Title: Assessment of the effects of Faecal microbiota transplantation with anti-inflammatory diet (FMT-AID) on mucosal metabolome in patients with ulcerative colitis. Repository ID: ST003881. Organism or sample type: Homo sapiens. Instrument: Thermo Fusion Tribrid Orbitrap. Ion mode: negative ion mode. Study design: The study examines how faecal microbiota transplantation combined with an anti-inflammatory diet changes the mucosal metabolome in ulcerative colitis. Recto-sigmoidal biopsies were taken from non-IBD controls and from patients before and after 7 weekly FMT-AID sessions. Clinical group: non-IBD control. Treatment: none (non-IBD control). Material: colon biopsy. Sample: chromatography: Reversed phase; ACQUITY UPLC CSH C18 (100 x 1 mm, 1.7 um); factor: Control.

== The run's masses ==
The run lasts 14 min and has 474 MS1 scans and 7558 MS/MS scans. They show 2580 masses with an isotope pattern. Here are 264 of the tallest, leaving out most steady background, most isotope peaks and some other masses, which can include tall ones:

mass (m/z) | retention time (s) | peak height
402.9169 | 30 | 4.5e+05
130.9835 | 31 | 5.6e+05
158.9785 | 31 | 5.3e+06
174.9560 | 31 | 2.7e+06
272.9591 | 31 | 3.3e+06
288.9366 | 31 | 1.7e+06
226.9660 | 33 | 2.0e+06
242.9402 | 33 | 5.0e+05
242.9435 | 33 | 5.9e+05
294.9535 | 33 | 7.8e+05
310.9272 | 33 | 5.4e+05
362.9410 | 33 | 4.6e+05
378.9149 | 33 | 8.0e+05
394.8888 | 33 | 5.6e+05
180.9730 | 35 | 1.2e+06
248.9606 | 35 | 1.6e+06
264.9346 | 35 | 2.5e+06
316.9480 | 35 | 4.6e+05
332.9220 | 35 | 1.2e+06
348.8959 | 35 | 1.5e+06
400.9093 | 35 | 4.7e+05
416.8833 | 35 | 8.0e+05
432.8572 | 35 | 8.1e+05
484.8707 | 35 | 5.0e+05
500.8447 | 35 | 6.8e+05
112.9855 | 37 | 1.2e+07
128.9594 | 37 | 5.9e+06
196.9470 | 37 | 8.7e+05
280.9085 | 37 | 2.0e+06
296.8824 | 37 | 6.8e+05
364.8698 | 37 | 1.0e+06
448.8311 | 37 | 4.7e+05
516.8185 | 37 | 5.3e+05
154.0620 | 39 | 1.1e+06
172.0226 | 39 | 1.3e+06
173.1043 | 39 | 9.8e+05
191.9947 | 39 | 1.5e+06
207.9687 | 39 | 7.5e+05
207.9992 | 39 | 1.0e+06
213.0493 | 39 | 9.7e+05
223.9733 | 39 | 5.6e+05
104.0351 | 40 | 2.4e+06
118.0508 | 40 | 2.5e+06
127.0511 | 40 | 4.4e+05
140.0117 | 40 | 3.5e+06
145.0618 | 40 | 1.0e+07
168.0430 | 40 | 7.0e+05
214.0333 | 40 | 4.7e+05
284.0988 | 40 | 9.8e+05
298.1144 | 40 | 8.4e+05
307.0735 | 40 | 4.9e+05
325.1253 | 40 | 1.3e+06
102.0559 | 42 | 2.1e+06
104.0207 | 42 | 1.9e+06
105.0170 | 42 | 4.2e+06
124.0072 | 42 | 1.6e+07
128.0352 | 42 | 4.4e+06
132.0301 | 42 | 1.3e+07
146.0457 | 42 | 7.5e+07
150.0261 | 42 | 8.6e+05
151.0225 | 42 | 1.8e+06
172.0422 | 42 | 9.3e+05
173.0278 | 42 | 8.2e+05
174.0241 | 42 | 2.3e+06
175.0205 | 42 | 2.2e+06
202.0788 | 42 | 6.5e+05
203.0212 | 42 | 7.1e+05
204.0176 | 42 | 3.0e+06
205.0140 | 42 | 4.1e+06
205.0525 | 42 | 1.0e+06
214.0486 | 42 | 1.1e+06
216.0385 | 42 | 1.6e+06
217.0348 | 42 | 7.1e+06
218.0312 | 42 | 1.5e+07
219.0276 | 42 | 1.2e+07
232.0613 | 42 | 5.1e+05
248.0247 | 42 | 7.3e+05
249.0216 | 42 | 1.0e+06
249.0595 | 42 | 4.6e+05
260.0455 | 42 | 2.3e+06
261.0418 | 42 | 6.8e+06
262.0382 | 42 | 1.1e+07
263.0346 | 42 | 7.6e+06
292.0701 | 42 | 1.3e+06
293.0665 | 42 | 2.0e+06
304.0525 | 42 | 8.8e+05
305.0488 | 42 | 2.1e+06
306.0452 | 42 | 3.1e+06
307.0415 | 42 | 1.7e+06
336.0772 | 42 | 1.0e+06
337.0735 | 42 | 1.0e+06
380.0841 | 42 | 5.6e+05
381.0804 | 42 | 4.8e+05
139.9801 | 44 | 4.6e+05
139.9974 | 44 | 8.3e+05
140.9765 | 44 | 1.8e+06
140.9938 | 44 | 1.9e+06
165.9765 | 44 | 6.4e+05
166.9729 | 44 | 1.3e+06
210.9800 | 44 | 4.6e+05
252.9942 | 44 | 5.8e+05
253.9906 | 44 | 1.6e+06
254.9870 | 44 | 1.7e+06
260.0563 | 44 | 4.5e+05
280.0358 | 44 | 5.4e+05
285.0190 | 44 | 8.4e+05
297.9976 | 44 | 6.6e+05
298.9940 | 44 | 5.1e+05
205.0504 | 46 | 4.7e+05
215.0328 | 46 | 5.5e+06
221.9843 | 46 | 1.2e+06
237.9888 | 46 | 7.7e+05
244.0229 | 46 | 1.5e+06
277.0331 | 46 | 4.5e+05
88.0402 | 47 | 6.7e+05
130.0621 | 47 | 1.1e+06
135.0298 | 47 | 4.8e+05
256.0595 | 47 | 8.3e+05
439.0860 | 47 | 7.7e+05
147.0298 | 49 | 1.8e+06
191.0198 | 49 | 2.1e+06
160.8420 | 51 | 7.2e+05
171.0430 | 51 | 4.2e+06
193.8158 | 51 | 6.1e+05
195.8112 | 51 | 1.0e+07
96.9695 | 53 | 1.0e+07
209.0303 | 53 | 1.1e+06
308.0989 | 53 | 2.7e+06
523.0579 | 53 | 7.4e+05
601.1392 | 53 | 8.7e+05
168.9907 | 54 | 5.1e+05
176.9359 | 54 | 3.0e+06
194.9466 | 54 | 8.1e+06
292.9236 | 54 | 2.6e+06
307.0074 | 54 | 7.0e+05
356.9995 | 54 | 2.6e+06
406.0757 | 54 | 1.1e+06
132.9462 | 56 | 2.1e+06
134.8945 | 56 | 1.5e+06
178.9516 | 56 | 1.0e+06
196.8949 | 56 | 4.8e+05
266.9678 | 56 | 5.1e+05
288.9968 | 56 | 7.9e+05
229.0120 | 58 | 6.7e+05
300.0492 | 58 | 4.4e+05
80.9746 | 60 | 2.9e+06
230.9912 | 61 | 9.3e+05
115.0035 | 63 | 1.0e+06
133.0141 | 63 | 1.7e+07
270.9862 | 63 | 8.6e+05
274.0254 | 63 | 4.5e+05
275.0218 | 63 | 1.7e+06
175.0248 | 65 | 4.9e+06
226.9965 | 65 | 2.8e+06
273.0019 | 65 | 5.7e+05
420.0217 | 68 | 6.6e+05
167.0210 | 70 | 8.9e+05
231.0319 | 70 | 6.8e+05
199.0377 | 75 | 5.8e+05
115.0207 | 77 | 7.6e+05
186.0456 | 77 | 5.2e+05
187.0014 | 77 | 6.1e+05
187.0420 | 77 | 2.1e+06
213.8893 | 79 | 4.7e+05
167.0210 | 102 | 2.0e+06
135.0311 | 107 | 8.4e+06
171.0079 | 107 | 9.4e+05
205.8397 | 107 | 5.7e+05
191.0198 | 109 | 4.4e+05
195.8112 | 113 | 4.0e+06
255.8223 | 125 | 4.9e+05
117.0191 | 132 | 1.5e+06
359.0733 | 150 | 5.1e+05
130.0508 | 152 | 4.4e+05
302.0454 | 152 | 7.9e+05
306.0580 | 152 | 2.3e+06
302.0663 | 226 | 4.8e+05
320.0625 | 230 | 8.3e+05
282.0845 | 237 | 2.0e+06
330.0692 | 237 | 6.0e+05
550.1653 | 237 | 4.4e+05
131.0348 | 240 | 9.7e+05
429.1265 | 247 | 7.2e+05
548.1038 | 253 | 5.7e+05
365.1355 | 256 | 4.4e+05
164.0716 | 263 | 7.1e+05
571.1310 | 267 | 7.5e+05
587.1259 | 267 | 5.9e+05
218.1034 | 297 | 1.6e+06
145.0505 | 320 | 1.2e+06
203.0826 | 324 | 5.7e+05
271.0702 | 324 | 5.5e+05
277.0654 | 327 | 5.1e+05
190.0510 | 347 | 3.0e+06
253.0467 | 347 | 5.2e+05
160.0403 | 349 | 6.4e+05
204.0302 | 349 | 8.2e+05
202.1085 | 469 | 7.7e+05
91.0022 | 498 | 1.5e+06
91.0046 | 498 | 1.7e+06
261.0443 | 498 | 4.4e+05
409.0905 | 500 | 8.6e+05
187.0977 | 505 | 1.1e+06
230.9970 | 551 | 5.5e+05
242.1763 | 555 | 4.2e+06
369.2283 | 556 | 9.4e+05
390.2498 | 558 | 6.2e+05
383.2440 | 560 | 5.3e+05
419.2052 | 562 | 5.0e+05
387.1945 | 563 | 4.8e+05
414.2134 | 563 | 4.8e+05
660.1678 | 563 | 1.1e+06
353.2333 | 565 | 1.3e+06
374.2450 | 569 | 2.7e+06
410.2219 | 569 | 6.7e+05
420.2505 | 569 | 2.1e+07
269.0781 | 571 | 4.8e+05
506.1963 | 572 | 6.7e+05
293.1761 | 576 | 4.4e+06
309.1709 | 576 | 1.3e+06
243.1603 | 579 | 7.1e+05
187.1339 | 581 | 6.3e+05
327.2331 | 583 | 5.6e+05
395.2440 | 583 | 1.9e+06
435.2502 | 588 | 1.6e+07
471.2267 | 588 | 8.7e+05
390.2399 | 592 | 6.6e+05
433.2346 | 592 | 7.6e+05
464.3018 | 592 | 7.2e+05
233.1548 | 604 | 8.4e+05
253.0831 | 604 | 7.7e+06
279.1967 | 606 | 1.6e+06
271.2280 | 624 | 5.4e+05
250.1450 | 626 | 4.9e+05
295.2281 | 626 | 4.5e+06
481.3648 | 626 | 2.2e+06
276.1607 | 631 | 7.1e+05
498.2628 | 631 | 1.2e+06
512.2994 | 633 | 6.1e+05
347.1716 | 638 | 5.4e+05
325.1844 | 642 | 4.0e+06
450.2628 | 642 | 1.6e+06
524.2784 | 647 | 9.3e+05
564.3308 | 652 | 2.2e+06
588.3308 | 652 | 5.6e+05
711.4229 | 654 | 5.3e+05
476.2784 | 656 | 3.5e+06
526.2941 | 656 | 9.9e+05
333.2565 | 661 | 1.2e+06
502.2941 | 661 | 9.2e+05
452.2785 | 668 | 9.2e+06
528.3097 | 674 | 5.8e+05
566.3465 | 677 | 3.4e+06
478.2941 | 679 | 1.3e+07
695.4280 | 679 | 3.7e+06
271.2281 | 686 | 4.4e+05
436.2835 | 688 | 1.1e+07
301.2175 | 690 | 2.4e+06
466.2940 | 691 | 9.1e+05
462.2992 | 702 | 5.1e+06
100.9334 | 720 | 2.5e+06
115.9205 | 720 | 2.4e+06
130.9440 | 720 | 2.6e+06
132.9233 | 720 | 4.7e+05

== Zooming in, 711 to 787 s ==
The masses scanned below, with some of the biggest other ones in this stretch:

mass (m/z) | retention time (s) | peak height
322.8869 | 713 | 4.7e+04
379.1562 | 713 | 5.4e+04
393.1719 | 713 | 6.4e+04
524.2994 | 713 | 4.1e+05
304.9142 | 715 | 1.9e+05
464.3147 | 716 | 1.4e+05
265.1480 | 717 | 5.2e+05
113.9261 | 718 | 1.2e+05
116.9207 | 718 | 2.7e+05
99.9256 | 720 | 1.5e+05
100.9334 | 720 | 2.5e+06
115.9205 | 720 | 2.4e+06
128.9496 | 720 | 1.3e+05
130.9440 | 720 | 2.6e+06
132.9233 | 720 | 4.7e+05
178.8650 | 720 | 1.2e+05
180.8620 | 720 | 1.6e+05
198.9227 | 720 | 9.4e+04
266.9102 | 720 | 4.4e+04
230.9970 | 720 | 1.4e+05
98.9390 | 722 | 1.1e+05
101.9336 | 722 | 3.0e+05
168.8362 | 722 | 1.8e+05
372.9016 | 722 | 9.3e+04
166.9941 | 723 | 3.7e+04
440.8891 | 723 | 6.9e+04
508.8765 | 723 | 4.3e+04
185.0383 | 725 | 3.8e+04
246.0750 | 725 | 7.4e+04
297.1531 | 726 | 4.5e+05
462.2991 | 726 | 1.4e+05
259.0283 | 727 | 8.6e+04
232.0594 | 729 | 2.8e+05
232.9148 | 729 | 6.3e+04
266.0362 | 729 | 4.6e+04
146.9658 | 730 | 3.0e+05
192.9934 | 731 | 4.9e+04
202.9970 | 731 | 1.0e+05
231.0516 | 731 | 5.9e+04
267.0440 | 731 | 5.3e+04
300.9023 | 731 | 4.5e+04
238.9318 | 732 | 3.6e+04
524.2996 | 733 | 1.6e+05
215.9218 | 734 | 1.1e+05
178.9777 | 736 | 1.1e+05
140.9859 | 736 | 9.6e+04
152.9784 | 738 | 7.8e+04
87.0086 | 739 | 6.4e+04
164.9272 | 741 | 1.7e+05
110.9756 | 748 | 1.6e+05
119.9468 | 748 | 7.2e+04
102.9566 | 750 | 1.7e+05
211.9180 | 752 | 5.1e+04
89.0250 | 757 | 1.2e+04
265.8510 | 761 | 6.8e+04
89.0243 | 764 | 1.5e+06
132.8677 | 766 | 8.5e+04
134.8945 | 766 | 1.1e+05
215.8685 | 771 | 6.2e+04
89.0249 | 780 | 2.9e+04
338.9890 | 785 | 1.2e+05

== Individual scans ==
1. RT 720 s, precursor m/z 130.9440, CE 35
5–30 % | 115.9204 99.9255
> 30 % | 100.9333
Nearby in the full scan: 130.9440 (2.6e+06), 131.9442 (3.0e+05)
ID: Reads as inorganic or metal-containing ion. Confidence 0.80.

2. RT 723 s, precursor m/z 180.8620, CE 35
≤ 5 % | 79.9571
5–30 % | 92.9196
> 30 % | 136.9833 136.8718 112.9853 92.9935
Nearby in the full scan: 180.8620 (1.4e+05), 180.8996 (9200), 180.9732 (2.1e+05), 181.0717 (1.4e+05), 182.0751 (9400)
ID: Reads as inorganic or metal-containing ion. Confidence 0.80. The spectrum may be mixed.

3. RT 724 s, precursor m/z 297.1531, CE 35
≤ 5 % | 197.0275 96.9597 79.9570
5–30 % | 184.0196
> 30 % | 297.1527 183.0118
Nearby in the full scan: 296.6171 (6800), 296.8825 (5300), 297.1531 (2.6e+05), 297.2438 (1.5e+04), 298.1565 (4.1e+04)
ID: C16H25O3S-; most likely C16H26O3S as [M-H]-. No structure assigned. Confidence 0.99. Likely class: Benzene and substituted derivatives.
Structure candidates for C16H26O3S [M-H]-, most likely first:
  0.19 4-decan-3-ylbenzenesulfonic acid, CCCCCCCC(CC)c1ccc(S(=O)(=O)O)cc1
  0.07 4-decan-2-ylbenzenesulfonic acid, CCCCCCCCC(C)c1ccc(S(=O)(=O)O)cc1
  0.05 4-decylbenzenesulfonic acid, CCCCCCCCCCc1ccc(S(=O)(=O)O)cc1
  0.04 4-decan-5-ylbenzenesulfonic acid, CCCCCC(CCCC)c1ccc(S(=O)(=O)O)cc1
  0.04 C10-LAS, CCCCCCC(CCC)c1ccc(S(=O)(=O)O)cc1
  0.61 none of these
Assigned peaks:
  183.0118 C8H7O3S-
  184.0196 C8H8O3S-•
  197.0275 C9H9O3S-
  297.1527 C16H25O3S- (precursor)

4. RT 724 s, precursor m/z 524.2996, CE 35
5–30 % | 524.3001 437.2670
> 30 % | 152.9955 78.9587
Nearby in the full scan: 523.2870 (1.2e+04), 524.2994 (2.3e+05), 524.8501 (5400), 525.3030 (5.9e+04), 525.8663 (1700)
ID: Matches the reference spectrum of LPS 18:0: C24H48NO9P, ion [M-H]-. Branching and the place of the chain on the backbone are not determined. Compound class: lysophosphatidylserine.
Assigned peaks:
  78.9587 O3P-
  152.9955 C3H6O5P-
  437.2670 C21H42O7P- (loss of C3H5NO2)
  524.3001 C24H47NO9P- (precursor)

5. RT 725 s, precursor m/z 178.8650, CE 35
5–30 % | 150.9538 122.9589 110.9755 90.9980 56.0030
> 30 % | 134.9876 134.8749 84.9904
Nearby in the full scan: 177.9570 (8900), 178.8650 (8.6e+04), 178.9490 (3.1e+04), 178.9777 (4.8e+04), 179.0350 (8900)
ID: Reads as inorganic or metal-containing ion. Confidence 0.80. The spectrum may be mixed.

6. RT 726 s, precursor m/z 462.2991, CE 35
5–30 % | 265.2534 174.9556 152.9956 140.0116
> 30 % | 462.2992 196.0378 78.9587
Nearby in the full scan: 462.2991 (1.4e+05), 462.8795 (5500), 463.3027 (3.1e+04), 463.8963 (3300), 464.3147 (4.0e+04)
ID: C23H45NO6P-; most likely C23H46NO6P as [M-H]-. No structure assigned. Confidence 0.98. Likely class: Glycerophospholipids.
Assigned peaks:
  78.9587 O3P-
  140.0116 C2H7NO4P-
  152.9956 C3H6O5P-
  196.0378 C5H11NO5P-
  265.2534 C18H33O-
  462.2992 C23H45NO6P- (precursor)

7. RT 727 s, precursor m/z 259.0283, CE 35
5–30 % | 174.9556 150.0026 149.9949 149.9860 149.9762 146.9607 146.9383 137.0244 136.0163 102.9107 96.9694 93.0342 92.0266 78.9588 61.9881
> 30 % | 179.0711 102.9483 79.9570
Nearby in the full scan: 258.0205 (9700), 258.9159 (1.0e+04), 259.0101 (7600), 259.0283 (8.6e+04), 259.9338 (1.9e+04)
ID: Composition C10H11O6S-; not identified further. Confidence 1.00.
Assigned peaks:
  92.0266 C6H4O-•
  93.0342 C6H5O-
  136.0163 C7H4O3-•
  137.0244 C7H5O3-
  179.0711 C10H11O3- (loss of SO3)

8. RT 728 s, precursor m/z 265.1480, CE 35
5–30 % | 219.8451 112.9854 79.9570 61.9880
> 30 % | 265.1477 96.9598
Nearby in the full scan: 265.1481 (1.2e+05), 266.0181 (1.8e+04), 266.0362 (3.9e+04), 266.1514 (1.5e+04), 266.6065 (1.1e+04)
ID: Composition C12H25O4S-; not identified further. Confidence 1.00. Likely class: Organic sulfuric acids and derivatives.
Assigned peaks:
  96.9598 HO4S-
  265.1477 C12H25O4S- (precursor)

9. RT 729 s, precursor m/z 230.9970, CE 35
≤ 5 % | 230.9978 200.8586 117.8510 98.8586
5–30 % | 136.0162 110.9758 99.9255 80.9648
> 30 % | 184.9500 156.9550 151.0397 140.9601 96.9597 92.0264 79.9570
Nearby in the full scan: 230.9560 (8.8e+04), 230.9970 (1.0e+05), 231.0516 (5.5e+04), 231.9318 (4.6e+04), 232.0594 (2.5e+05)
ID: C8H7O6S-; most likely C8H8O6S as [M-H]-. No structure assigned. Confidence 0.97.
Structure candidates for C8H8O6S [M-H]-, most likely first:
  0.27 methyl-4-hydroxybenzoate O-sulfate, COC(=O)c1ccc(OS(=O)(=O)O)cc1
  0.04 Vanillin-4-sulfate, COc1cc(C=O)ccc1OS(=O)(=O)O
  0.04 COC(=O)c1cccc(OS(=O)(=O)O)c1 (in silico)
  0.65 none of these
Assigned peaks:
  80.9648 HO3S-
  92.0264 C6H4O-•
  96.9597 HO4S-
  110.9758 CH3O4S-
  136.0162 C7H4O3-•
  151.0397 C8H7O3- (loss of SO3)
  230.9978 C8H7O6S- (precursor)

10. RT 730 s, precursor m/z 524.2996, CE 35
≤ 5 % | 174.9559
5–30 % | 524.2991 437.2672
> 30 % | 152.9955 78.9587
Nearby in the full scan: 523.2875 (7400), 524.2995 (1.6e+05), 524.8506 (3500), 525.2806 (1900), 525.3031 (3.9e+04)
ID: LPS 18:0, C24H48NO9P, [M-H]- (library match). Compound class: lysophosphatidylserine.
Assigned peaks:
  78.9587 O3P-
  152.9955 C3H6O5P-
  437.2672 C21H42O7P- (loss of C3H5NO2)
  524.2991 C24H47NO9P- (precursor)

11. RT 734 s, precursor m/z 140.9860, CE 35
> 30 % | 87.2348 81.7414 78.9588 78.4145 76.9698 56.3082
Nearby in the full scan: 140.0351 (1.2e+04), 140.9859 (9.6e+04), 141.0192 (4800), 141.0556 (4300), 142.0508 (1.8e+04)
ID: Reads as inorganic or metal-containing ion. This scan alone may not settle the call. Confidence 0.78.

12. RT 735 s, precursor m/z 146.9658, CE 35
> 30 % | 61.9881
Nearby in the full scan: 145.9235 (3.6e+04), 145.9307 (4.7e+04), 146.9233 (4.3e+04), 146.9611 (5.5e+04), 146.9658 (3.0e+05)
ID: Reads as inorganic or metal-containing ion. This scan alone may not settle the call. Confidence 0.78.

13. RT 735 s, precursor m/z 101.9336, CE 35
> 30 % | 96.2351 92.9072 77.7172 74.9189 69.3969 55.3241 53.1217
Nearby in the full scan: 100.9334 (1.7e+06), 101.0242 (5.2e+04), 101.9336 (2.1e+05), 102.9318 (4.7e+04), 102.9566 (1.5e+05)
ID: Reads as inorganic or metal-containing ion. This scan alone may not settle the call. Confidence 0.78.

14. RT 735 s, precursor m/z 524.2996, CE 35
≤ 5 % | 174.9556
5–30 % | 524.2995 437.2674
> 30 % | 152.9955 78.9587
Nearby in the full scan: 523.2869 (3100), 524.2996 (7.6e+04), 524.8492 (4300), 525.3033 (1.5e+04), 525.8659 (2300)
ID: Composition C24H47NO9P-; not identified further. Confidence 1.00. Likely class: Glycerophospholipids.
Assigned peaks:
  78.9587 O3P-
  152.9955 C3H6O5P-
  437.2674 C21H42O7P- (loss of C3H5NO2)
  524.2995 C24H47NO9P- (precursor)

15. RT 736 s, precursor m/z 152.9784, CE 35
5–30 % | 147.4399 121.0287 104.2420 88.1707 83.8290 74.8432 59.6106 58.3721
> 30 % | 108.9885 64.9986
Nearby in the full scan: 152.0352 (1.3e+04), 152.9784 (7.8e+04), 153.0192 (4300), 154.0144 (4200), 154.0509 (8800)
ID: Reads as inorganic or metal-containing ion. This scan alone may not settle the call. Confidence 0.78.

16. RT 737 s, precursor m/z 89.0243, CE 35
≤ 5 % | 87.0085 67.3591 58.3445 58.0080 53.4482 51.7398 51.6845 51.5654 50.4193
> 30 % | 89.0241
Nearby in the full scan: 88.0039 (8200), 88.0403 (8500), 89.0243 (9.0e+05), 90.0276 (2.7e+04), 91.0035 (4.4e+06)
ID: Composition C3H5O3-; not identified further. This scan alone may not settle the call.

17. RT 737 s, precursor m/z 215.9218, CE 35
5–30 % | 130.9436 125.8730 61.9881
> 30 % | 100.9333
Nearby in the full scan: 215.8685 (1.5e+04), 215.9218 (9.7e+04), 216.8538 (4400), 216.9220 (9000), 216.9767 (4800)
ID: Reads as inorganic or metal-containing ion. Confidence 0.80.

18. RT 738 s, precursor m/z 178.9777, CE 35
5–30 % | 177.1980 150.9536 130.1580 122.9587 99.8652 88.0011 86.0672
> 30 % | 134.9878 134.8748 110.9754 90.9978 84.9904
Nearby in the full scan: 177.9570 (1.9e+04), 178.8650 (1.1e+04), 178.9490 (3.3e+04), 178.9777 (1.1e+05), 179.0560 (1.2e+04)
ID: Reads as inorganic or metal-containing ion. Confidence 0.80.

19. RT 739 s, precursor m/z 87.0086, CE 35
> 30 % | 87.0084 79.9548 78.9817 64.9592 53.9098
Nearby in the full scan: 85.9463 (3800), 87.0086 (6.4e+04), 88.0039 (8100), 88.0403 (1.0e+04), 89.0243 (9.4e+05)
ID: Reads as inorganic or metal-containing ion. Confidence 0.65.

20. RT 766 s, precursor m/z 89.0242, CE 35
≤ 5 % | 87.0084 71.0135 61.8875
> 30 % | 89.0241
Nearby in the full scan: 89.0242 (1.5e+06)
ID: C3H5O3-; most likely C3H6O3 as [M-H]-. No structure assigned. Confidence 0.95.
Structure candidates for C3H6O3 [M-H]-, most likely first:
  0.32 Lactic acid, CC(O)C(=O)O
  0.12 Dihydroxyacetone, O=C(CO)CO
  0.56 none of these
Assigned peaks:
  71.0135 C3H3O2- (loss of H2O)
  89.0241 C3H5O3- (precursor)

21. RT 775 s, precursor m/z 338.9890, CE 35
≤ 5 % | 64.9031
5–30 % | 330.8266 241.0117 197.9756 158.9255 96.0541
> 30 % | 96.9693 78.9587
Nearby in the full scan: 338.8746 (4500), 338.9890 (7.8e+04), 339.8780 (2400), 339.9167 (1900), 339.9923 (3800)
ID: C6H13O12P2-; most likely C6H14O12P2 as [M-H]-. No structure assigned. Confidence 0.98. Likely class: Organooxygen compounds.
Assigned peaks:
  78.9587 O3P-
  96.9693 H2O4P-
  241.0117 C6H10O8P- (loss of H3PO4)

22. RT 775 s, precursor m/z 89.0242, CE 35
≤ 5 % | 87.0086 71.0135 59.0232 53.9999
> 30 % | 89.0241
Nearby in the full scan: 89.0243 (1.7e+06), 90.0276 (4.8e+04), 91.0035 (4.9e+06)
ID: C3H5O3-; most likely C3H6O3 as [M-H]-. No structure assigned. Confidence 0.95.
Assigned peaks:
  71.0135 C3H3O2- (loss of H2O)
  89.0241 C3H5O3- (precursor)

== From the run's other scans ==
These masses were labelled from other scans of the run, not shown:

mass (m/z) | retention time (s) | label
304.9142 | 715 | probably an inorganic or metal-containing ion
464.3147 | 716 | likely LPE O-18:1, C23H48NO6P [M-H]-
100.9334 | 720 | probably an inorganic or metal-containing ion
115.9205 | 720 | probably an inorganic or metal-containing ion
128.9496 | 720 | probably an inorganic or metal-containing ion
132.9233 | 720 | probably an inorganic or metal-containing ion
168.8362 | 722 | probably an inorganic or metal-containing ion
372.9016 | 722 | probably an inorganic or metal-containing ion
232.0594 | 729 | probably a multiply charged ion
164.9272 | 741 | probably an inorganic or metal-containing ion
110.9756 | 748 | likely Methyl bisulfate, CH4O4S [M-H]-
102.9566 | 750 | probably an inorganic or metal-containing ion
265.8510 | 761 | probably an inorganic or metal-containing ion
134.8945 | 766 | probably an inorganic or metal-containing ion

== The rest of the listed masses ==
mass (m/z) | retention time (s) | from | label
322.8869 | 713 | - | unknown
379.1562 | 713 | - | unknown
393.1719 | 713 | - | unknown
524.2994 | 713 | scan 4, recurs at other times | putatively LPS 18:0, C24H48NO9P [M-H]- (perhaps background, or a peak's tail)
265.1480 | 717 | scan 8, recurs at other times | C12H25O4S- (perhaps background, or a peak's tail)
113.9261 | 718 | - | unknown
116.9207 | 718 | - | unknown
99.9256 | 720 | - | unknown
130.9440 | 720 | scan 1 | probably an inorganic or metal-containing ion
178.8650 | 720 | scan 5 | probably an inorganic or metal-containing ion
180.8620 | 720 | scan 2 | probably an inorganic or metal-containing ion
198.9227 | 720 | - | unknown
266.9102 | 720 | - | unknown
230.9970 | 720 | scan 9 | probably C8H8O6S [M-H]-
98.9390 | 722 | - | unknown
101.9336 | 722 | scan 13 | probably an inorganic or metal-containing ion
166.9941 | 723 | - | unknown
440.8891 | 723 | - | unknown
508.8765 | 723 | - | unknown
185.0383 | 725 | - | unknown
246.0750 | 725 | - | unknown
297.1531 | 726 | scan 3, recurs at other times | probably C16H26O3S [M-H]- (perhaps background, or a peak's tail)
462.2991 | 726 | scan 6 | probably C23H46NO6P [M-H]-
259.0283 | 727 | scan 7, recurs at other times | C10H11O6S- (perhaps background, or a peak's tail)
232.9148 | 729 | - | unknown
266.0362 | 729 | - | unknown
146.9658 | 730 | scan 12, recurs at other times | probably an inorganic or metal-containing ion (perhaps background, or a peak's tail)
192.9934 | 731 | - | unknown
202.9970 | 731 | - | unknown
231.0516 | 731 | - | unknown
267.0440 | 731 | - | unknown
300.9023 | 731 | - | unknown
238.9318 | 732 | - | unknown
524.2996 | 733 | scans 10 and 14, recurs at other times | putatively LPS 18:0, C24H48NO9P [M-H]- (perhaps background, or a peak's tail)
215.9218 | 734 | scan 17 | probably an inorganic or metal-containing ion
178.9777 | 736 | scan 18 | probably an inorganic or metal-containing ion
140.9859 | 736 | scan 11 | probably an inorganic or metal-containing ion
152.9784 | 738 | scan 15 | probably an inorganic or metal-containing ion
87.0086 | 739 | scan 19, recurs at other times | probably an inorganic or metal-containing ion (perhaps background, or a peak's tail)
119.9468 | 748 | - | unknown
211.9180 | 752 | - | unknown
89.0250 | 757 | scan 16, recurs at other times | probably C3H5O3- (perhaps background, or a peak's tail)
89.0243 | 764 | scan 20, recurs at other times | probably C3H6O3 [M-H]- (perhaps background, or a peak's tail)
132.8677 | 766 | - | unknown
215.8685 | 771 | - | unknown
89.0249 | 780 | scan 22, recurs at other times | probably C3H6O3 [M-H]- (perhaps background, or a peak's tail)
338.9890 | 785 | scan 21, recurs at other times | probably C6H14O12P2 [M-H]- (perhaps background, or a peak's tail)